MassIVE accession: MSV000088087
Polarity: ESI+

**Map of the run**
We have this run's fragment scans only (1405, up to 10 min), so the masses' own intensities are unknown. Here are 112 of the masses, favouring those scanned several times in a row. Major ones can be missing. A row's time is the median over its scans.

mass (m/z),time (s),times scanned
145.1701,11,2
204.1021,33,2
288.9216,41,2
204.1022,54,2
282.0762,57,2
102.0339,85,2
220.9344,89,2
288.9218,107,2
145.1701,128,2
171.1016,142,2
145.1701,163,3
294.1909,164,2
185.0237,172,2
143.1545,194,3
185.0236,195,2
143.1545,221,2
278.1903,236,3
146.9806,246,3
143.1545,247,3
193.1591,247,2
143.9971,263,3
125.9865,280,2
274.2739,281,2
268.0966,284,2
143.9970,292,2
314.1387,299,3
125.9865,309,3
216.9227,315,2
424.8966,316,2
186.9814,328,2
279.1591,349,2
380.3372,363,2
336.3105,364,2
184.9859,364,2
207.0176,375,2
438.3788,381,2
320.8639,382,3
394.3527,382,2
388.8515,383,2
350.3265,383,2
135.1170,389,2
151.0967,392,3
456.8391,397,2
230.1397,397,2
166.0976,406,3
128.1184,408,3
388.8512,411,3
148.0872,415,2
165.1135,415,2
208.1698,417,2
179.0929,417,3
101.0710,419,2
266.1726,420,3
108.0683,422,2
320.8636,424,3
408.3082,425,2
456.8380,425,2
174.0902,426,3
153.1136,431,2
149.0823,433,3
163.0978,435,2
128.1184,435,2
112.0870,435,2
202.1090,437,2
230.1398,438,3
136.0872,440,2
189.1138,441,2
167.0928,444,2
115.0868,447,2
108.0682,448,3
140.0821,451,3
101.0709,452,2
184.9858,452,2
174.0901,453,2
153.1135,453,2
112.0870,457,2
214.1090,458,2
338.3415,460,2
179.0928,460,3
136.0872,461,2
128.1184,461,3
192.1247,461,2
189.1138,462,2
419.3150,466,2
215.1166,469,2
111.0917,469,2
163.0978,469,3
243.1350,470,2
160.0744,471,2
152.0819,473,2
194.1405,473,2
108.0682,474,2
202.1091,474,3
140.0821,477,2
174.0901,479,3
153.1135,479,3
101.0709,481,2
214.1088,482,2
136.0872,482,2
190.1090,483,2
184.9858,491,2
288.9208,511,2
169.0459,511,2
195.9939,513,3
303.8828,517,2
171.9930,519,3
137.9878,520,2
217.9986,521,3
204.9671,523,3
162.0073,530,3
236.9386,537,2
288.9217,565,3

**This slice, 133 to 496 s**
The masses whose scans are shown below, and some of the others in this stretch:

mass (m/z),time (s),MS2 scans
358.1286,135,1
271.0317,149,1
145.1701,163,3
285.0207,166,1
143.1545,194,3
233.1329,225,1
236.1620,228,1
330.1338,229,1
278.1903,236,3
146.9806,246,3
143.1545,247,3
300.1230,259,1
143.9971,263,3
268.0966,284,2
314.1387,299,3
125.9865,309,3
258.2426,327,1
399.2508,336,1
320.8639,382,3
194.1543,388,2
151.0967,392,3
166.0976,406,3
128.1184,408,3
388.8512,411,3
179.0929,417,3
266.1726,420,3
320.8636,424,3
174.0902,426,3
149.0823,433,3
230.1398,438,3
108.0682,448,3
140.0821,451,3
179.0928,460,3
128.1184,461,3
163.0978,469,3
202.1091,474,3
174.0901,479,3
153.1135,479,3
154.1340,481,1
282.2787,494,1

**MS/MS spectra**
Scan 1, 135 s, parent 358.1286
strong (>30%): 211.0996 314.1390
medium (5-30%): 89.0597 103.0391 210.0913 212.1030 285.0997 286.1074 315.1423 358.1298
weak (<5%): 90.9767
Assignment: Formula only (level 4): ion C19H20NO6+; adduct uncertain.
Peaks: 358.1298 precursor; 314.1390 C18H20NO4+ (loss of CO2); 286.1074 C16H16NO4+ (loss of C3H4O2); 285.0997 C16H15NO4+•; 211.0996 C14H13NO+•; 210.0913 C14H12NO+; 103.0391 C4H7O3+; 89.0597 C4H9O2+

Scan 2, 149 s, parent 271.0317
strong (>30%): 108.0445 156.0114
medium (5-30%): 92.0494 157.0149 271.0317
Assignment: Putatively sulfamethizole (C9H10N4O2S2, [M+H]+): Cc1nnc(NS(=O)(=O)c2ccc(N)cc2)s1. Class: Benzene and substituted derivatives.
Peaks: 271.0317 precursor; 156.0114 C6H6NO2S+ (piece *S(=O)(=O)c1ccc(N)cc1); 108.0445 C6H6NO+; 92.0494 C6H6N+ (piece *c1ccc(N)cc1)

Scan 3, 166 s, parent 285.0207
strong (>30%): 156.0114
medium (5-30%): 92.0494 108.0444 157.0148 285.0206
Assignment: Ion formula C10H10ClN4O2S+; adduct and structure open. (p = 1.00). Class: Benzene and substituted derivatives.
Peaks: 285.0206 precursor; 156.0114 C6H6NO2S+; 108.0444 C6H6NO+; 92.0494 C6H6N+

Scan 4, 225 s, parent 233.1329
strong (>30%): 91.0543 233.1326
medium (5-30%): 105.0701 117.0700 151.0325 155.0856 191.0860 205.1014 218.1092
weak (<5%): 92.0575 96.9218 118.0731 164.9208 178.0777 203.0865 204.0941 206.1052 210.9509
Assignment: Ion formula C18H17+; adduct and structure open. (p = 1.00).
Peaks: 233.1326 precursor; 218.1092 C17H14+•; 205.1014 C16H13+ (loss of C2H4); 203.0865 C16H11+ (loss of C2H6); 191.0860 C15H11+ (loss of C3H6); 155.0856 C12H11+ (loss of C6H6); 117.0700 C9H9+; 105.0701 C8H9+; 91.0543 C7H7+

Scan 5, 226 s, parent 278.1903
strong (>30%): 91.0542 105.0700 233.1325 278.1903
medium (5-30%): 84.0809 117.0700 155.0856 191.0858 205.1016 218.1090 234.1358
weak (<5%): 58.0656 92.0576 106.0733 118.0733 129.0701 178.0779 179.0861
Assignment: C20H23N, seen as [M+H]+. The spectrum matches Amitriptyline, CN(C)CCC=C1c2ccccc2CCc2ccccc21 (MSI level 2). Belongs to Benzenoids / Dibenzocycloheptenes.
Peaks: 278.1903 precursor; 233.1325 C18H17+ (loss of C2H7N); 218.1090 C17H14+•; 205.1016 C16H13+ (piece *C=C1c2ccccc2CCc2ccccc21); 191.0858 C15H11+ (loss of C5H13N); 179.0861 C14H11+ (loss of C6H13N); 155.0856 C12H11+; 129.0701 C10H9+; 117.0700 C9H9+; 105.0700 C8H9+; 91.0542 C7H7+ benzyl/tropylium; 84.0809 C5H10N+; 58.0656 C3H8N+ dimethyliminium

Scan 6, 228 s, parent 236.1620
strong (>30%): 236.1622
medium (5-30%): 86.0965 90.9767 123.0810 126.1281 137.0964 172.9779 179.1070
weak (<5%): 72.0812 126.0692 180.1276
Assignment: Ion formula C12H23NNaO2+; adduct and structure open. Another ion of the same compound would help confirm this. (p = 0.95).
Peaks: 236.1622 precursor; 137.0964 C9H13O+; 126.1281 C8H16N+; 123.0810 C8H11O+; 86.0965 C5H12N+; 72.0812 C4H10N+

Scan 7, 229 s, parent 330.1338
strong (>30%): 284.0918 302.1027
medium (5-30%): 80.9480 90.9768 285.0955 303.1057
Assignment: Likely formula C18H19NO5 ([M+H]+, ion C18H20NO5+). (p = 0.97).
Peaks: 302.1027 C16H16NO5+ (loss of C2H4); 284.0918 C16H14NO4+ (loss of C2H6O)

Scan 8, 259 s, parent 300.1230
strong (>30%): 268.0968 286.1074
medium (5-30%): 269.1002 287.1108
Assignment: Likely formula C17H17NO4 ([M+H]+, ion C17H18NO4+). (p = 0.97). Class: Coumarins and derivatives.
Peaks: 286.1074 C16H16NO4+ (loss of CH2); 268.0968 C16H14NO3+ (loss of CH4O)
Structure candidates for C17H17NO4 [M+H]+, most likely first: COC(=O)c1cc2cc3c4c(c2oc1=O)CCCN4CCC3 (in silico) (20%); none of these (80%)

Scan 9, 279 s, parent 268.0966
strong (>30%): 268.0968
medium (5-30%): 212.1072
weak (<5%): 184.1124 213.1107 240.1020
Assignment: Ion formula C16H14NO3+; adduct and structure open. (p = 0.99). Class: Coumarins and derivatives. Possibly formed in the source.
Peaks: 268.0968 precursor; 240.1020 C15H14NO2+ (loss of CO); 212.1072 C14H14NO+ (loss of C2O2); 184.1124 C13H14N+ (loss of C3O3)

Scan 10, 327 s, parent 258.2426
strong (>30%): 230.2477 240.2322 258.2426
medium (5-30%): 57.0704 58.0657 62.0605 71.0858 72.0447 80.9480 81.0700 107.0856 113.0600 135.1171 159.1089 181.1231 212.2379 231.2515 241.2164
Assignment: Likely formula C15H31NO2 ([M+H]+, ion C15H32NO2+). (p = 0.88).
Peaks: 258.2426 precursor; 241.2164 C15H29O2+ (loss of NH3); 240.2322 C15H30NO+ (loss of H2O); 230.2477 C14H32NO+ (loss of CO); 212.2379 C14H30N+ (loss of CH2O2); 135.1171 C10H15+; 113.0600 C6H9O2+; 107.0856 C8H11+; 81.0700 C6H9+; 72.0447 C3H6NO+; 71.0858 C5H11+; 62.0605 C2H8NO+; 58.0657 C3H8N+; 57.0704 C4H9+
Structure candidates for C15H31NO2 [M+H]+, most likely first: CCCCCCCCCCCCN(C=O)CCO (in silico) (20%); none of these (80%)

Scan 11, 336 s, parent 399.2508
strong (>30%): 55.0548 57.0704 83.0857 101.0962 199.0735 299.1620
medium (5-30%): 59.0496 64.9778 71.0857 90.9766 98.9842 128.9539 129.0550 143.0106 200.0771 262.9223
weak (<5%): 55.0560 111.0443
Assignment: Ion formula C18H40O7P+; adduct and structure open. (p = 1.00). Class: Organic phosphoric acids and derivatives.
Peaks: 299.1620 C12H28O6P+; 199.0735 C6H16O5P+; 143.0106 C2H8O5P+; 129.0550 C6H9O3+; 111.0443 C6H7O2+; 101.0962 C6H13O+; 98.9842 H4O4P+; 83.0857 C6H11+; 71.0857 C5H11+; 59.0496 C3H7O+; 57.0704 C4H9+; 55.0548 C4H7+

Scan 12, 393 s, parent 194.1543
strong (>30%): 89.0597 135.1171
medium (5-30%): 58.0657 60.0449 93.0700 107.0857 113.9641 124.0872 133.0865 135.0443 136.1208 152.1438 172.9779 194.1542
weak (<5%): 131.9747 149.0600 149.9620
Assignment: Ion formula C12H20NO+; adduct and structure open. Another ion of the same compound would help confirm this. (p = 0.92).
Peaks: 194.1542 precursor; 152.1438 C10H18N+ (loss of C2H2O); 135.1171 C10H15+ (loss of C2H5NO); 107.0857 C8H11+ (loss of C4H9NO); 93.0700 C7H9+; 60.0449 C2H6NO+; 58.0657 C3H8N+

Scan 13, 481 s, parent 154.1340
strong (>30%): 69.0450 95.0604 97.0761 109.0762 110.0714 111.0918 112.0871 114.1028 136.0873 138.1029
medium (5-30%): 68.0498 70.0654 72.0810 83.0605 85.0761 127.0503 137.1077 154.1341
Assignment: Likely formula C8H15N3 ([M+H]+, ion C8H16N3+). (p = 0.84).
Peaks: 154.1341 precursor; 138.1029 C7H12N3+ (loss of CH4); 137.1077 C8H13N2+ (loss of NH3); 114.1028 C5H12N3+ (loss of C3H4); 112.0871 C5H10N3+ (loss of C3H6); 111.0918 C6H11N2+ (loss of C2H5N); 110.0714 C5H8N3+ (loss of C3H8); 109.0762 C6H9N2+ (loss of C2H7N); 97.0761 C5H9N2+ (loss of C3H7N); 95.0604 C5H7N2+ (loss of C3H9N); 85.0761 C4H9N2+ (loss of C4H7N); 83.0605 C4H7N2+ (loss of C4H9N); 72.0810 C4H10N+ (loss of C4H6N2); 70.0654 C4H8N+ (loss of C4H8N2); 69.0450 C3H5N2+ (loss of C5H11N); 68.0498 C4H6N+ (loss of C4H10N2)

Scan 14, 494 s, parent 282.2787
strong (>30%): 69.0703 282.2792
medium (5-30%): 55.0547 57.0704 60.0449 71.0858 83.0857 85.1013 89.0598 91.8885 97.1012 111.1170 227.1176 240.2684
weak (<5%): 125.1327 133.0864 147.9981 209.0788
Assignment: Ion formula C18H36NO+; adduct and structure open. (p = 1.00).
Peaks: 282.2792 precursor; 240.2684 C16H34N+ (loss of C2H2O); 125.1327 C9H17+; 111.1170 C8H15+; 97.1012 C7H13+; 85.1013 C6H13+; 83.0857 C6H11+; 71.0858 C5H11+; 69.0703 C5H9+; 60.0449 C2H6NO+; 57.0704 C4H9+; 55.0547 C4H7+
Structure candidates, most likely first: N-[(E)-hexadec-2-enyl]acetamide, CCCCCCCCCCCCCC=CCNC(C)=O as [M+H]+ (44%); N-[(2S,3R)-3-hydroxyhexadecan-2-yl]acetamide, CCCCCCCCCCCCCC(O)C(C)NC(C)=O as [M+H-H2O]+ (8%); none of these (48%)

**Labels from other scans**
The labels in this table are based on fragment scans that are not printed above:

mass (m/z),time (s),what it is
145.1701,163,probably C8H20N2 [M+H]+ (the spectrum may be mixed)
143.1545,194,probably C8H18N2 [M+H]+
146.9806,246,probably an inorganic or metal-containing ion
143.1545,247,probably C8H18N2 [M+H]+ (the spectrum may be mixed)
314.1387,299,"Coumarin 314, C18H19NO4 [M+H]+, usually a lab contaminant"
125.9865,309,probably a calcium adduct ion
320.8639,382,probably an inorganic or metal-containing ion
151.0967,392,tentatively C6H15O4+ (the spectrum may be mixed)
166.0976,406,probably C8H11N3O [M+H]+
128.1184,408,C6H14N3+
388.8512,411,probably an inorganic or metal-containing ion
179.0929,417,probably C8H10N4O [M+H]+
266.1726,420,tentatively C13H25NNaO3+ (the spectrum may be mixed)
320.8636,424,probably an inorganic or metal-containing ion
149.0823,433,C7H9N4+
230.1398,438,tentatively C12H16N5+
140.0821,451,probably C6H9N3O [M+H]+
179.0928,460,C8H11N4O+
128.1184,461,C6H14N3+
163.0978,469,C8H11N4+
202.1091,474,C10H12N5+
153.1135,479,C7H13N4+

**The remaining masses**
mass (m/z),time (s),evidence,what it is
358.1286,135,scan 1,C19H20NO6+
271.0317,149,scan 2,"putatively sulfamethizole, C9H10N4O2S2 [M+H]+, often an added standard"
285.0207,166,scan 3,C10H10ClN4O2S+
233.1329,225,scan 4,C18H17+
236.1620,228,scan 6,probably C12H23NNaO2+
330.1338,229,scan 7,probably C18H19NO5 [M+H]+
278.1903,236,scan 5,"putatively Amitriptyline, C20H23N [M+H]+"
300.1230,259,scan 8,probably C17H17NO4 [M+H]+
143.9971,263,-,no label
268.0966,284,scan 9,C16H14NO3+
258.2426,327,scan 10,probably C15H31NO2 [M+H]+
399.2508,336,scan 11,C18H40O7P+
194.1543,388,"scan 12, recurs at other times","probably C12H20NO+ (perhaps background, or a peak's tail)"
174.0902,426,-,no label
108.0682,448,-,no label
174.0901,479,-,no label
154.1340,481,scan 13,probably C8H15N3 [M+H]+
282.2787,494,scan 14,C18H36NO+